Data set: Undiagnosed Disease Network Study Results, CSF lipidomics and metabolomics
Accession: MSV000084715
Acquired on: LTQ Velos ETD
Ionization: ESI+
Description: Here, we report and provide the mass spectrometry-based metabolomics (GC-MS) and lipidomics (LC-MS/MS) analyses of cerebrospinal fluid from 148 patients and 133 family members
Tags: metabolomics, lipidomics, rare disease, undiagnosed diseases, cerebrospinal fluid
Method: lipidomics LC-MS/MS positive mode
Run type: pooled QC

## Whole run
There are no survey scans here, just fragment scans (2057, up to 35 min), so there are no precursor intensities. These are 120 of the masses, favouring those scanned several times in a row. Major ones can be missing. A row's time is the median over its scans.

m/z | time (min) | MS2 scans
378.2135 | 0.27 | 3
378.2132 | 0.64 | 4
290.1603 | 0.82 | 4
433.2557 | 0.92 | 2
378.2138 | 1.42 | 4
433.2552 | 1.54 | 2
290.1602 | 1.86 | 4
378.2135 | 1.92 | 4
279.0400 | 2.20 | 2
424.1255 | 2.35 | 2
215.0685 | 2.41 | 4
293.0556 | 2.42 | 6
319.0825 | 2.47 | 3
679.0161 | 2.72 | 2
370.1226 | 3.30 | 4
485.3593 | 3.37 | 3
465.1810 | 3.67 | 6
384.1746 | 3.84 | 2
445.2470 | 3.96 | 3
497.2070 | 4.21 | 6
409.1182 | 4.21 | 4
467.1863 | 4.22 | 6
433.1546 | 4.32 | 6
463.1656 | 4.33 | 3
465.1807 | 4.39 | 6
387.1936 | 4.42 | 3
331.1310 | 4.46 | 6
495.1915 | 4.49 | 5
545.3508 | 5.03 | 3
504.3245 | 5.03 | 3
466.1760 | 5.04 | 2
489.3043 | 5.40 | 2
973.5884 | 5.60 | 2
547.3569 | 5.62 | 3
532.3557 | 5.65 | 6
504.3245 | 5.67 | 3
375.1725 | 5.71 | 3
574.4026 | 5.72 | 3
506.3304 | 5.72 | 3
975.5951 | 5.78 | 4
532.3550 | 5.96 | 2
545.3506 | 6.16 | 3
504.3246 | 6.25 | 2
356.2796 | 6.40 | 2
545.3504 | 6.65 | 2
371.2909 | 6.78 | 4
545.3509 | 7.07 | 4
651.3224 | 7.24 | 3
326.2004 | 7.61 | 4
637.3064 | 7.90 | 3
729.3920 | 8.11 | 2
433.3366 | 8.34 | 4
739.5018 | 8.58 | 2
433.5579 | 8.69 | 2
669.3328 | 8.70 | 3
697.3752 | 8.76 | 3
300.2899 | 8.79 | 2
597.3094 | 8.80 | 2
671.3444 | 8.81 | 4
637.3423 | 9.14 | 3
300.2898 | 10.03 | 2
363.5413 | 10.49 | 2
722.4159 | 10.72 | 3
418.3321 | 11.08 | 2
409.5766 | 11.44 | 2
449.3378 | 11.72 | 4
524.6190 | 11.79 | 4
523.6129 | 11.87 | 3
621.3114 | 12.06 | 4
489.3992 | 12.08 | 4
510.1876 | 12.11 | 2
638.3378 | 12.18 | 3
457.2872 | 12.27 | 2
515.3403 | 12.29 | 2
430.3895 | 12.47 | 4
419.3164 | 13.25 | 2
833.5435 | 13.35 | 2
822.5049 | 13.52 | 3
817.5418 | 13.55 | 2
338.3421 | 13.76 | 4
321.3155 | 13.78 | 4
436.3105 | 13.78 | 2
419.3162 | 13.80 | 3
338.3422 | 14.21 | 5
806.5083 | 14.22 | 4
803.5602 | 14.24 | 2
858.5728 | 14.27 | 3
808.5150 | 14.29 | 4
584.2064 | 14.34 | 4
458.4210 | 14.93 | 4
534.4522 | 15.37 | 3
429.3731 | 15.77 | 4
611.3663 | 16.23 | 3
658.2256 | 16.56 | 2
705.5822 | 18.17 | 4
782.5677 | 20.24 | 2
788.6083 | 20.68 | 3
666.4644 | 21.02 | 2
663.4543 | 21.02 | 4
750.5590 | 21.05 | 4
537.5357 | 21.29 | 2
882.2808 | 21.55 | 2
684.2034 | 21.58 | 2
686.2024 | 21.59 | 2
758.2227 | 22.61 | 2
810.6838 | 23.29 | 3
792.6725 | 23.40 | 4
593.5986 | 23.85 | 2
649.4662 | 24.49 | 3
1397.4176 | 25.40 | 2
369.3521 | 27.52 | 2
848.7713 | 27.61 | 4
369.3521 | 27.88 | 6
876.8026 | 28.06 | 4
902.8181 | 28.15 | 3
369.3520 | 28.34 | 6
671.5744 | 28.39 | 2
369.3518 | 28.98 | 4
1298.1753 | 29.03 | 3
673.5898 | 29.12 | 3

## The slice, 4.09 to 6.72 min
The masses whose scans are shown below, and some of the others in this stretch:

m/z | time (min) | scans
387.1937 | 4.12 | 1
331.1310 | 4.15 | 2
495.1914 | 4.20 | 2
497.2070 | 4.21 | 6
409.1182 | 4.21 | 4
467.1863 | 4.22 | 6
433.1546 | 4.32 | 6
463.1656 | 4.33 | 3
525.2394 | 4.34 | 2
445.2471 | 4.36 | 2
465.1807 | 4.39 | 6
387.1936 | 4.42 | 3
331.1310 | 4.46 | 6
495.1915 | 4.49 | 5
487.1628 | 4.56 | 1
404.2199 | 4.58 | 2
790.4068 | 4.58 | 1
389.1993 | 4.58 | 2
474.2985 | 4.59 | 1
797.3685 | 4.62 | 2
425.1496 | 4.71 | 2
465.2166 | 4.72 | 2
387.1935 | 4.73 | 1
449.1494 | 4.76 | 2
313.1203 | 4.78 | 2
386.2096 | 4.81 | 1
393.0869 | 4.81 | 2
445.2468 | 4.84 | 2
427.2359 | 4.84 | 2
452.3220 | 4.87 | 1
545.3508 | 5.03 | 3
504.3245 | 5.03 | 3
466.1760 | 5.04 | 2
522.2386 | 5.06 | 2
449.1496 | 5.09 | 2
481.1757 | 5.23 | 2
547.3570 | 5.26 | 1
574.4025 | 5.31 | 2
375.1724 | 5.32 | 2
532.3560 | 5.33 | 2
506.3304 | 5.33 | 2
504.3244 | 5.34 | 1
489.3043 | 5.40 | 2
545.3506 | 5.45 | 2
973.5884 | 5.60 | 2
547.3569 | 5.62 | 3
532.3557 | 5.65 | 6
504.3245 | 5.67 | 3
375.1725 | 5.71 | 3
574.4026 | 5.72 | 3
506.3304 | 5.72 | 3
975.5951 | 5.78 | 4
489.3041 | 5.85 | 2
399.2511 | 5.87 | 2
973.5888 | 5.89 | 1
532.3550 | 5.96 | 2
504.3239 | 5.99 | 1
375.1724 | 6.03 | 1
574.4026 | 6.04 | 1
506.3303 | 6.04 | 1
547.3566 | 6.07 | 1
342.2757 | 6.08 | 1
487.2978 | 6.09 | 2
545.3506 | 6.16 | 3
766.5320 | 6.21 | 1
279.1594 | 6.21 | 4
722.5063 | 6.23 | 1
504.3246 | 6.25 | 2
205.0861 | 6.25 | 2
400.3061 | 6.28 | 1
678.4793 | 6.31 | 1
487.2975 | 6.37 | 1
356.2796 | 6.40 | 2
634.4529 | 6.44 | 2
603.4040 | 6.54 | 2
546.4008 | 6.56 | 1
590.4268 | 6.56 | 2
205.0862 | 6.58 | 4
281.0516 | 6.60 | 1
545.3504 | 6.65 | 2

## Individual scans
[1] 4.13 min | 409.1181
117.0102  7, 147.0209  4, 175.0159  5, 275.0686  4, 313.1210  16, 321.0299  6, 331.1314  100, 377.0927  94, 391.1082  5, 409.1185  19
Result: Likely metal adduct ion. Estimated probability 0.80.

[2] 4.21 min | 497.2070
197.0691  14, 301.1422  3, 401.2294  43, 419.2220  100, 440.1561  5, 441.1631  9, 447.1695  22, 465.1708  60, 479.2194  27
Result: [M+H]+ of C25H29ClN6O3, probably CCC(=O)Nc1cccc(Oc2nc(Nc3ccc(N4CCN(C)CC4)cc3OC)ncc2Cl)c1. This scan alone may not settle the call. Estimated probability 0.72.
Assigned peaks:
- 197.0691 C6H14ClN2O3+
- 447.1695 C24H24ClN6O+
Chance of each structure for C25H29ClN6O3 [M+H]+:
- CCC(=O)Nc1cccc(Oc2nc(Nc3ccc(N4CCN(C)CC4)cc3OC)ncc2Cl)c1 (0.72)
- something else (0.28)

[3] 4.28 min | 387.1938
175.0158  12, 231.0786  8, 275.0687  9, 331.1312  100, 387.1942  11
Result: Precursor loses C4H8 to 331.1312. Candidate ion formulas, none certain: C19H32O6P+, score 0.59; C24H28NaO3+, score 0.09. Under C19H32O6P+: peaks explained: 331.1312 C15H24O6P+, 275.0687 C11H16O6P+, 231.0786 C10H16O4P+, 175.0158 C6H8O4P+.

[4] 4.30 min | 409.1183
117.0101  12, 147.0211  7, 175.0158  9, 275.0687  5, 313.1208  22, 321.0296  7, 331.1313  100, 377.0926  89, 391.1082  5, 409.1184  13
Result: Likely metal adduct ion. Estimated probability 0.80.

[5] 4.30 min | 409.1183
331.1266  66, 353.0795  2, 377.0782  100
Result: Likely metal adduct ion. This scan alone may not settle the call. Estimated probability 0.79.

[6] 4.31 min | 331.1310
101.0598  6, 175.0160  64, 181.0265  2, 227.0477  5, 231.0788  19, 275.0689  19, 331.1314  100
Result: Ion formula probably C15H24O6P+. Estimated probability 0.50.
Assigned peaks:
- 101.0598 C5H9O2+
- 175.0160 C6H8O4P+
- 227.0477 C10H12O4P+
- 231.0788 C10H16O4P+
- 275.0689 C11H16O6P+ (loss of C4H8)
- 331.1314 C15H24O6P+ (precursor)
Chance of each structure for C15H23O6P [M+H]+:
- CCCCOP(=O)(OCC1(CO)COC1)Oc1ccccc1 (in silico) (0.15)
- something else (0.85)

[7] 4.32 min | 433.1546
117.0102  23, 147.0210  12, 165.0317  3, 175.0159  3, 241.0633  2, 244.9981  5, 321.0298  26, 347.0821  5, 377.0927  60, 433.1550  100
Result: Ion formula probably C19H31O7P2+. Estimated probability 0.54.
Assigned peaks:
- 147.0210 C5H8O3P+
- 165.0317 C5H10O4P+
- 175.0159 C6H8O4P+
- 244.9981 C5H11O7P2+
- 321.0298 C11H15O7P2+
- 347.0821 C14H21O6P2+ (loss of C5H10O)
- 377.0927 C15H23O7P2+ (loss of C4H8)
- 433.1550 C19H31O7P2+ (precursor)
Chance of each structure for C19H30O7P2 [M+H]+:
- CC(C)(C)c1ccc(OP2(=O)OCC3(COP(=O)(O)C3)CO2)c(C(C)(C)C)c1 (in silico) (0.16)
- something else (0.84)

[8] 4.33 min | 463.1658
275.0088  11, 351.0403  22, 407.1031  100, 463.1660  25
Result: Precursor loses C4H8 to 407.1031. Candidate ion formulas, none certain: C29H23N2O4+, score 0.62. Top candidate: [M+H]+ of C29H22N2O4.

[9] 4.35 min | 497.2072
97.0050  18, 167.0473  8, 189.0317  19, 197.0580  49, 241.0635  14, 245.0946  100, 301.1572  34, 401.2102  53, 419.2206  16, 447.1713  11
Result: Ion formula probably C21H39O9P2+. Estimated probability 0.51.
Assigned peaks:
- 97.0050 CH6O3P+
- 167.0473 C5H12O4P+
- 189.0317 C7H10O4P+
- 197.0580 C6H14O5P+
- 241.0635 C11H14O4P+
- 245.0946 C11H18O4P+
- 301.1572 C15H26O4P+
- 401.2102 C20H34O6P+ (loss of CH5O3P)
- 447.1713 C20H33O7P2+

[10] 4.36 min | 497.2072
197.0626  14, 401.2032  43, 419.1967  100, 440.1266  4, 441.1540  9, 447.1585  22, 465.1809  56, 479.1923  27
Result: Ion formula probably C25H30ClN6O3+. This scan alone may not settle the call.

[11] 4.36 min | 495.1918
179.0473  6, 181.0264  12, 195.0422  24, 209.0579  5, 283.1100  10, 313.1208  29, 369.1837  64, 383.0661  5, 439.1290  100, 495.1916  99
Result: Precursor loses C4H8 to 439.1290. Candidate ion formulas, none certain: C21H37O9P2+, score 0.83. Top candidate: [M+H]+ of C21H36O9P2. Under C21H37O9P2+: fragment formulas: 439.1290 C17H29O9P2+, 383.0661 C13H21O9P2+, 369.1837 C19H30O5P+, 313.1208 C15H22O5P+, 283.1100 C14H20O4P+, 209.0579 C7H14O5P+, 195.0422 C6H12O5P+, 181.0264 C5H10O5P+, 179.0473 C6H12O4P+.

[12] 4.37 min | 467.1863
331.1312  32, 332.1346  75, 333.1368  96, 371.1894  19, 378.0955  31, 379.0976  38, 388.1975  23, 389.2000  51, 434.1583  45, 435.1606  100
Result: Precursor loses CH4O to 435.1606.

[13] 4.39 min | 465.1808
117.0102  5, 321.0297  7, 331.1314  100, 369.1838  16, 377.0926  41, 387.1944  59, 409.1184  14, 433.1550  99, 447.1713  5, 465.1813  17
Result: Precursor loses CH4O to 433.1550, C4H8 to 409.1184. Candidate ion formulas, none certain: C20H35O8P2+, score 0.81. Top candidate: [M+H]+ of C20H34O8P2. Under C20H35O8P2+: fragments: 447.1713 C20H33O7P2+, 433.1550 C19H31O7P2+, 409.1184 C16H27O8P2+, 377.0926 C15H23O7P2+, 369.1838 C19H30O5P+, 321.0297 C11H15O7P2+.

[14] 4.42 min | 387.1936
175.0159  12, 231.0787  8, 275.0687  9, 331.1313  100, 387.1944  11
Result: Precursor loses C4H8 to 331.1313. Candidate ion formulas, none certain: C19H32O6P+, score 0.60; C24H28NaO3+, score 0.09. Under C19H32O6P+: assigned ions: 331.1313 C15H24O6P+, 275.0687 C11H16O6P+, 231.0787 C10H16O4P+, 175.0159 C6H8O4P+.

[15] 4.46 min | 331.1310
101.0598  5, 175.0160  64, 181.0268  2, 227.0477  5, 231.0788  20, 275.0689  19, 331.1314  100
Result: Ion formula probably C15H24O6P+. Estimated probability 0.50.
Assigned peaks:
- 101.0598 C5H9O2+
- 175.0160 C6H8O4P+
- 227.0477 C10H12O4P+
- 231.0788 C10H16O4P+
- 275.0689 C11H16O6P+ (loss of C4H8)
- 331.1314 C15H24O6P+ (precursor)
Chance of each structure for C15H23O6P [M+H]+:
- CCCCOP(=O)(OCC1(CO)COC1)Oc1ccccc1 (in silico) (0.15)
- something else (0.85)

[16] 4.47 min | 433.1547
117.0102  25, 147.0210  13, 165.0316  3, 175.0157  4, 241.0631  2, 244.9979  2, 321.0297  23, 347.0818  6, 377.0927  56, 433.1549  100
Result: Ion formula probably C19H31O7P2+. Estimated probability 0.54.
Assigned peaks:
- 147.0210 C5H8O3P+
- 165.0316 C5H10O4P+
- 175.0157 C6H8O4P+
- 321.0297 C11H15O7P2+
- 347.0818 C14H21O6P2+ (loss of C5H10O)
- 377.0927 C15H23O7P2+ (loss of C4H8)
- 433.1549 C19H31O7P2+ (precursor)
Chance of each structure for C19H30O7P2 [M+H]+:
- CC(C)(C)c1ccc(OP2(=O)OCC3(COP(=O)(O)C3)CO2)c(C(C)(C)C)c1 (in silico) (0.16)
- something else (0.84)

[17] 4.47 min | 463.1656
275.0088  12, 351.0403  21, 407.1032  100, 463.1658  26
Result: Precursor loses C4H8 to 407.1032. Candidate ion formulas, none certain: C29H23N2O4+, score 0.53. Top candidate: [M+H]+ of C29H22N2O4.

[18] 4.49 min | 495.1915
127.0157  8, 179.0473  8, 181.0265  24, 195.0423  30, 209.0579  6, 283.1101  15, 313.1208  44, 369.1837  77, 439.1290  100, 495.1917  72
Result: Precursor loses C4H8 to 439.1290. Candidate ion formulas, none certain: C21H37O9P2+, score 0.84. Top candidate: [M+H]+ of C21H36O9P2. Under C21H37O9P2+: fragments: 439.1290 C17H29O9P2+, 369.1837 C19H30O5P+, 313.1208 C15H22O5P+, 283.1101 C14H20O4P+, 209.0579 C7H14O5P+, 195.0423 C6H12O5P+, 181.0265 C5H10O5P+, 179.0473 C6H12O4P+, 127.0157 C2H8O4P+.

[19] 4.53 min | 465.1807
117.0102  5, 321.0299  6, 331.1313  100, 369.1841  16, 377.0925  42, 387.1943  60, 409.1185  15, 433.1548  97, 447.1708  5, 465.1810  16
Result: Precursor loses CH4O to 433.1548, C4H8 to 409.1185. Candidate ion formulas, none certain: C20H35O8P2+, score 0.81. Top candidate: [M+H]+ of C20H34O8P2. Under C20H35O8P2+: fragments: 447.1708 C20H33O7P2+, 433.1548 C19H31O7P2+, 409.1185 C16H27O8P2+, 377.0925 C15H23O7P2+, 369.1841 C19H30O5P+, 321.0299 C11H15O7P2+.

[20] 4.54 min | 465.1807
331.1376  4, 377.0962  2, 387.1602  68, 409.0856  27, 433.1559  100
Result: Precursor loses CH4O to 433.1559. Candidate ion formulas, none certain: C21H29N4O6S+, score 0.14.

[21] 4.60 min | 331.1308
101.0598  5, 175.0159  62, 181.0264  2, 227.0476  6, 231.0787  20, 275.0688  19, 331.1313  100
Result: Ion formula probably C15H24O6P+. Estimated probability 0.50.
Assigned peaks:
- 101.0598 C5H9O2+
- 175.0159 C6H8O4P+
- 227.0476 C10H12O4P+
- 231.0787 C10H16O4P+
- 275.0688 C11H16O6P+ (loss of C4H8)
- 331.1313 C15H24O6P+ (precursor)
Chance of each structure for C15H23O6P [M+H]+:
- CCCCOP(=O)(OCC1(CO)COC1)Oc1ccccc1 (in silico) (0.15)
- something else (0.85)

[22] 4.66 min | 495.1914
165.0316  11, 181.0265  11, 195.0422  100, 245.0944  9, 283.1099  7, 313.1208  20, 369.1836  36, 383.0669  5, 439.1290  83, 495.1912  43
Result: Precursor loses C4H8 to 439.1290. Candidate ion formulas, none certain: C21H37O9P2+, score 0.78. Top candidate: [M+H]+ of C21H36O9P2. Under C21H37O9P2+: peaks explained: 439.1290 C17H29O9P2+, 383.0669 C13H21O9P2+, 369.1836 C19H30O5P+, 313.1208 C15H22O5P+, 283.1099 C14H20O4P+, 245.0944 C11H18O4P+, 195.0422 C6H12O5P+, 181.0265 C5H10O5P+, 165.0316 C5H10O4P+.

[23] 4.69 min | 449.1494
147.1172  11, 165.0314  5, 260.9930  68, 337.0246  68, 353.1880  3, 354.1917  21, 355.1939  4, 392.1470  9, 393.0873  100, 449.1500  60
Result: Precursor loses C4H8 to 393.0873. Fragments with one fitting formula: 147.1172 C11H15+.

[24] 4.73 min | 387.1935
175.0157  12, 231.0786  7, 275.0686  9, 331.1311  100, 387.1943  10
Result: Precursor loses C4H8 to 331.1311. Candidate ion formulas, none certain: C19H32O6P+, score 0.60; C24H28NaO3+, score 0.09. Under C19H32O6P+: peaks explained: 331.1311 C15H24O6P+, 275.0686 C11H16O6P+, 231.0786 C10H16O4P+, 175.0157 C6H8O4P+.

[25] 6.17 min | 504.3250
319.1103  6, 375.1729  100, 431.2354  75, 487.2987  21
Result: Ion formula probably C29H47NO4P+. Estimated probability 0.59.
Assigned peaks:
- 319.1103 C17H20O4P+
- 375.1729 C21H28O4P+
- 431.2354 C25H36O4P+ (loss of C4H11N)
- 487.2987 C29H44O4P+ (loss of NH3)
Chance of each structure for C29H43O4P [M+NH4]+:
- CC(C)(C)c1cc2c(c(C(C)(C)C)c1)OP(=O)(O)Oc1c(cc(C(C)(C)C)cc1C(C)(C)C)C2 (0.47)
- something else (0.53)

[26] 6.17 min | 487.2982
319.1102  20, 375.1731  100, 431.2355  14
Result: [M+H]+ of C29H43O4P; best candidate, uncertain: CC(C)(C)c1cc2c(c(C(C)(C)C)c1)OP(=O)(O)Oc1c(cc(C(C)(C)C)cc1C(C)(C)C)C2. Estimated probability 0.54. Likely class: Organic phosphoric acids and derivatives.
Assigned peaks:
- 319.1102 C17H20O4P+
- 375.1731 C21H28O4P+
- 431.2355 C25H36O4P+ (loss of C4H8)
Chance of each structure for C29H43O4P [M+H]+:
- CC(C)(C)c1cc2c(c(C(C)(C)C)c1)OP(=O)(O)Oc1c(cc(C(C)(C)C)cc1C(C)(C)C)C2 (0.54)
- CC(C)(C)c1ccc2c(C(C)(C)C)c1Cc1c(C(C)(C)C)ccc(c1C(C)(C)C)OP(=O)(O)O2 (0.04)
- COP1(=O)Oc2c(cc(C(C)(C)C)cc2C(C)(C)C)-c2cc(C(C)(C)C)cc(C(C)(C)C)c2O1 (0.04)
- CC(C)(C)c1cc2c(c(C(C)(C)C)c1)Cc1c(cc(C(C)(C)C)cc1C(C)(C)C)OP(=O)(O)O2 (0.04)
- something else (0.34)

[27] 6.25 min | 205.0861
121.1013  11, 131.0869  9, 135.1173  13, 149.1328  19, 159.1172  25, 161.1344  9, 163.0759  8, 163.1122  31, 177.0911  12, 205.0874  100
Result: Ion formula probably C12H13O3+. This scan alone may not settle the call.

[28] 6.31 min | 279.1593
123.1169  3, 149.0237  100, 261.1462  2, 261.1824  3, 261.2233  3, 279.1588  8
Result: [M+H]+ of C16H22O4; a weak lead is Dibutyl phthalate, CCCCOC(=O)c1ccccc1C(=O)OCCCC or something close to it. Estimated probability 0.52. Likely class: Benzene and substituted derivatives.
Assigned peaks:
- 149.0237 C8H5O3+
- 279.1588 C16H23O4+ (precursor)

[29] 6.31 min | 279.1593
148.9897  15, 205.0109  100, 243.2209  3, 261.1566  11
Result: Ion formula C16H23O4+; adduct and structure open. This scan alone may not settle the call. Some main peaks are unassigned, so the spectrum may be mixed.

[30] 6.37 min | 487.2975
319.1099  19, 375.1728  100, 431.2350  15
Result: [M+H]+ of C29H43O4P; best candidate, uncertain: CC(C)(C)c1cc2c(c(C(C)(C)C)c1)OP(=O)(O)Oc1c(cc(C(C)(C)C)cc1C(C)(C)C)C2. Estimated probability 0.53.
Assigned peaks:
- 319.1099 C17H20O4P+
- 375.1728 C21H28O4P+
- 431.2350 C25H36O4P+ (loss of C4H8)
Chance of each structure for C29H43O4P [M+H]+:
- CC(C)(C)c1cc2c(c(C(C)(C)C)c1)OP(=O)(O)Oc1c(cc(C(C)(C)C)cc1C(C)(C)C)C2 (0.53)
- CC(C)(C)c1ccc2c(C(C)(C)C)c1Cc1c(C(C)(C)C)ccc(c1C(C)(C)C)OP(=O)(O)O2 (0.04)
- COP1(=O)Oc2c(cc(C(C)(C)C)cc2C(C)(C)C)-c2cc(C(C)(C)C)cc(C(C)(C)C)c2O1 (0.04)
- CC(C)(C)c1cc2c(c(C(C)(C)C)c1)Cc1c(cc(C(C)(C)C)cc1C(C)(C)C)OP(=O)(O)O2 (0.04)
- something else (0.35)

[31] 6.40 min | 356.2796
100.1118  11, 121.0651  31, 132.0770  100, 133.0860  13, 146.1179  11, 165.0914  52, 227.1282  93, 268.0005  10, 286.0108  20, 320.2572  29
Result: Ion formula C20H38NO4+; adduct and structure open. Estimated probability 0.94.
Assigned peaks:
- 100.1118 C6H14N+
- 121.0651 C8H9O+
- 146.1179 C7H16NO2+
- 165.0914 C10H13O2+
- 227.1282 C12H19O4+

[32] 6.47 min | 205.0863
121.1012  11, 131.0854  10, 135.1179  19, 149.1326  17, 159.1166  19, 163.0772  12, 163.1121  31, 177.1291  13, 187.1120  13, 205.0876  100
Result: Ion formula probably C12H13O3+. This scan alone may not settle the call.

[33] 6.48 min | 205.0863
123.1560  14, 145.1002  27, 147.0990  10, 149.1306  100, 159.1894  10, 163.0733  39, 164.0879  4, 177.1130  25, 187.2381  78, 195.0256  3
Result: Ion formula C12H13O3+; adduct and structure open. This scan alone may not settle the call. Some main peaks are unassigned, so the spectrum may be mixed.

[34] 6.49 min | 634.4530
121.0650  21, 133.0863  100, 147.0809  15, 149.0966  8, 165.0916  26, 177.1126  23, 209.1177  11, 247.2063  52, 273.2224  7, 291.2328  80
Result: [M+NH4]+ of C33H60O10; best candidate, uncertain: Nonoxynol-9, CCCCCCCCCc1ccc(OCCOCCOCCOCCOCCOCCOCCOCCOCCO)cc1. Estimated probability 0.52. Likely class: Phenol ethers.
Assigned peaks:
- 121.0650 C8H9O+
- 133.0863 C6H13O3+
- 147.0809 C10H11O+
- 149.0966 C10H13O+
- 165.0916 C10H13O2+
- 177.1126 C8H17O4+
- 209.1177 C12H17O3+
- 247.2063 C17H27O+
- 273.2224 C19H29O+
- 291.2328 C19H31O2+
Chance of each structure for C33H60O10 [M+NH4]+:
- Nonoxynol-9, CCCCCCCCCc1ccc(OCCOCCOCCOCCOCCOCCOCCOCCOCCO)cc1 (0.52)
- CCC(C)CCC(CC)c1ccc(OCCOCCOCCOCCOCCOCCOCCOCCOCCO)cc1 (0.07)
- CCC(C)CC(C)(CC)c1ccc(OCCOCCOCCOCCOCCOCCOCCOCCOCCO)cc1 (0.06)
- CCCCCCC(C)(C)c1ccc(OCCOCCOCCOCCOCCOCCOCCOCCOCCO)cc1 (0.05)
- something else (0.30)

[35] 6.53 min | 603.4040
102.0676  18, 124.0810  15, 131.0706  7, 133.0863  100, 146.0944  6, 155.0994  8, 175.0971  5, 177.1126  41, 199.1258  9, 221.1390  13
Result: Fragments with one fitting formula: 133.0863 C6H13O3+, 131.0706 C6H11O3+.

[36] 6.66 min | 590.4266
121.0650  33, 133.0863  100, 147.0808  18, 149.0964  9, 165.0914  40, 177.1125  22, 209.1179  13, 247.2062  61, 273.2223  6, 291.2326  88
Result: [M+NH4]+ of C31H56O9; a weak lead is CCCCCCCCCc1ccc(OCCOCCOCCOCCOCCOCCOCCOCCO)cc1 or something close to it. Estimated probability 0.52.
Assigned peaks:
- 121.0650 C8H9O+
- 147.0808 C10H11O+
- 149.0964 C10H13O+
- 165.0914 C10H13O2+
- 209.1179 C12H17O3+
- 247.2062 C17H27O+
- 273.2223 C19H29O+
- 291.2326 C19H31O2+
Chance of each structure for C31H56O9 [M+NH4]+:
- CCCCCCCCCc1ccc(OCCOCCOCCOCCOCCOCCOCCOCCO)cc1 (0.32)
- CCCCCCC(C)(C)c1ccc(OCCOCCOCCOCCOCCOCCOCCOCCO)cc1 (0.06)
- CCC(C)CCC(CC)c1ccc(OCCOCCOCCOCCOCCOCCOCCOCCO)cc1 (0.04)
- CCCCC(CCCC)c1ccc(OCCOCCOCCOCCOCCOCCOCCOCCO)cc1 (0.04)
- CCCCCC(C)(CC)c1ccc(OCCOCCOCCOCCOCCOCCOCCOCCO)cc1 (0.03)
- something else (0.51)

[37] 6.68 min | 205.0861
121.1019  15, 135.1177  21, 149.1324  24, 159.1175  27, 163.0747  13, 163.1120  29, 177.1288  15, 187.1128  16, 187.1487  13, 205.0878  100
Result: Ion formula probably C12H13O3+. This scan alone may not settle the call.

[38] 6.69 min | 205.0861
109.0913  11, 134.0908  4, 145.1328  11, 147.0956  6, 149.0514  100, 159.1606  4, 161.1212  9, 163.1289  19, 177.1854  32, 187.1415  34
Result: Ion formula probably C12H13O3+. This scan alone may not settle the call. Some main peaks are unassigned, so the spectrum may be mixed.

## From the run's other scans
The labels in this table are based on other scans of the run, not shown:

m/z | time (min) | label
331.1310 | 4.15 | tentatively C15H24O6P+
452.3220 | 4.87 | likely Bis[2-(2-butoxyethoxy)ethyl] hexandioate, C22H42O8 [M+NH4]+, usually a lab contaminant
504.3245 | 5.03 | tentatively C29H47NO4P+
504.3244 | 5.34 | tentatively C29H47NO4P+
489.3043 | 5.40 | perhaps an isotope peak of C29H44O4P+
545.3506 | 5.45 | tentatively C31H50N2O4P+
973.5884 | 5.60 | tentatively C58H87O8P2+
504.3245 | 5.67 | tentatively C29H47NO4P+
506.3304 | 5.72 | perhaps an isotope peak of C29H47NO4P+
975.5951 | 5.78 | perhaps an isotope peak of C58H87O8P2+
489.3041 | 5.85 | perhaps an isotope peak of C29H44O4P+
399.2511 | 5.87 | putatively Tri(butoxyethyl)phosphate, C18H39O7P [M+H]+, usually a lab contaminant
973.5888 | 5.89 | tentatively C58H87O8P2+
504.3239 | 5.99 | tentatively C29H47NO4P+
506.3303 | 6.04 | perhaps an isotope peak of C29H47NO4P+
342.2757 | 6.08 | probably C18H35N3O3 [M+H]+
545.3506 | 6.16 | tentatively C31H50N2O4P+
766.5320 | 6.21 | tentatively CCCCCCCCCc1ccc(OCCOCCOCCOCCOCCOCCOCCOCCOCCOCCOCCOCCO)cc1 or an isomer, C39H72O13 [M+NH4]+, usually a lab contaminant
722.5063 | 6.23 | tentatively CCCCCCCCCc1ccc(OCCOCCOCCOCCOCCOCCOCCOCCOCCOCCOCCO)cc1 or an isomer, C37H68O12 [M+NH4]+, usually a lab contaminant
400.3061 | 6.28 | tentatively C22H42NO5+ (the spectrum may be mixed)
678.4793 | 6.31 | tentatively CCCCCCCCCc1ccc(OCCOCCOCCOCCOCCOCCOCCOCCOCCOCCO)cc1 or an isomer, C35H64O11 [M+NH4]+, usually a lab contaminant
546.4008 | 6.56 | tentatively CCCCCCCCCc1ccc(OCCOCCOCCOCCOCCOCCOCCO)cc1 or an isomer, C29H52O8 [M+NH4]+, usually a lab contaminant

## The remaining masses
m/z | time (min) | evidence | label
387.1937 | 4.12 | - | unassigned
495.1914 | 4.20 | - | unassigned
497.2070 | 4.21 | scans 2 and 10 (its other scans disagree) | likely CCC(=O)Nc1cccc(Oc2nc(Nc3ccc(N4CCN(C)CC4)cc3OC)ncc2Cl)c1, C25H29ClN6O3 [M+H]+
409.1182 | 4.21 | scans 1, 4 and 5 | probably a metal adduct ion
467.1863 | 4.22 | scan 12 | unassigned
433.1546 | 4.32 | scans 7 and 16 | tentatively C19H31O7P2+
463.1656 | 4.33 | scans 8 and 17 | unassigned
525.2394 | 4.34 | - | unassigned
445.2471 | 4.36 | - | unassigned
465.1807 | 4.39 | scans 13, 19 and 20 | unassigned
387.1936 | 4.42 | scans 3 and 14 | unassigned
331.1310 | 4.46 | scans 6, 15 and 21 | tentatively C15H24O6P+
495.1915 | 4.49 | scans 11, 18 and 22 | unassigned
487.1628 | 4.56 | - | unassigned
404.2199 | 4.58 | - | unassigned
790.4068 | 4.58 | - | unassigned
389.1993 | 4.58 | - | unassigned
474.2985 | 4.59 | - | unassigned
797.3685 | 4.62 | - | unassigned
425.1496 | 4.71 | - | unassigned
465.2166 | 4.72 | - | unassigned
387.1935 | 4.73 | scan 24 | unassigned
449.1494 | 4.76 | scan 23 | unassigned
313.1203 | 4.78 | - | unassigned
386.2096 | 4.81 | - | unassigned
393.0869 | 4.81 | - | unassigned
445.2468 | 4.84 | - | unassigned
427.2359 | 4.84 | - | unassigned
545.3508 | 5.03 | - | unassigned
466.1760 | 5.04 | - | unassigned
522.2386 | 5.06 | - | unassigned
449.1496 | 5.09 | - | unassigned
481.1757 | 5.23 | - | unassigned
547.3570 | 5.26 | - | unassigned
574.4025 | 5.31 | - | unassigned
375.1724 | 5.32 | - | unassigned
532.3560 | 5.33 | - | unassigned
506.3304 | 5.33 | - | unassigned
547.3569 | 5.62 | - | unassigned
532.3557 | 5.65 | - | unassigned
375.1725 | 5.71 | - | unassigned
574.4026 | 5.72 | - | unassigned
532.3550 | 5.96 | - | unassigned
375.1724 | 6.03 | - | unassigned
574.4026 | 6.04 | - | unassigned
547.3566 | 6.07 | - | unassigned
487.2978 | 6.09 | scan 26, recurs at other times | tentatively CC(C)(C)c1cc2c(c(C(C)(C)C)c1)OP(=O)(O)Oc1c(cc(C(C)(C)C)cc1C(C)(C)C)C2, C29H43O4P [M+H]+, usually a lab contaminant (perhaps background, or a peak's tail)
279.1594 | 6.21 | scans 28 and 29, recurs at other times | tentatively Dibutyl phthalate or an isomer, C16H22O4 [M+H]+, usually a lab contaminant (perhaps background, or a peak's tail)
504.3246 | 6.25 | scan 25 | tentatively C29H47NO4P+
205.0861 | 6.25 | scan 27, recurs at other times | tentatively C12H13O3+ (perhaps background, or a peak's tail)
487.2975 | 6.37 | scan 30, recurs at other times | tentatively CC(C)(C)c1cc2c(c(C(C)(C)C)c1)OP(=O)(O)Oc1c(cc(C(C)(C)C)cc1C(C)(C)C)C2, C29H43O4P [M+H]+, usually a lab contaminant (perhaps background, or a peak's tail)
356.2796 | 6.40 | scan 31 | C20H38NO4+
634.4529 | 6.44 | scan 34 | tentatively Nonoxynol-9, C33H60O10 [M+NH4]+, usually a lab contaminant
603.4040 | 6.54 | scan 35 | unassigned
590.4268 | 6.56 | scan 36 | tentatively CCCCCCCCCc1ccc(OCCOCCOCCOCCOCCOCCOCCOCCO)cc1 or an isomer, C31H56O9 [M+NH4]+, usually a lab contaminant
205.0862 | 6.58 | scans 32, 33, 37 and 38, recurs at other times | tentatively C12H13O3+ (perhaps background, or a peak's tail)
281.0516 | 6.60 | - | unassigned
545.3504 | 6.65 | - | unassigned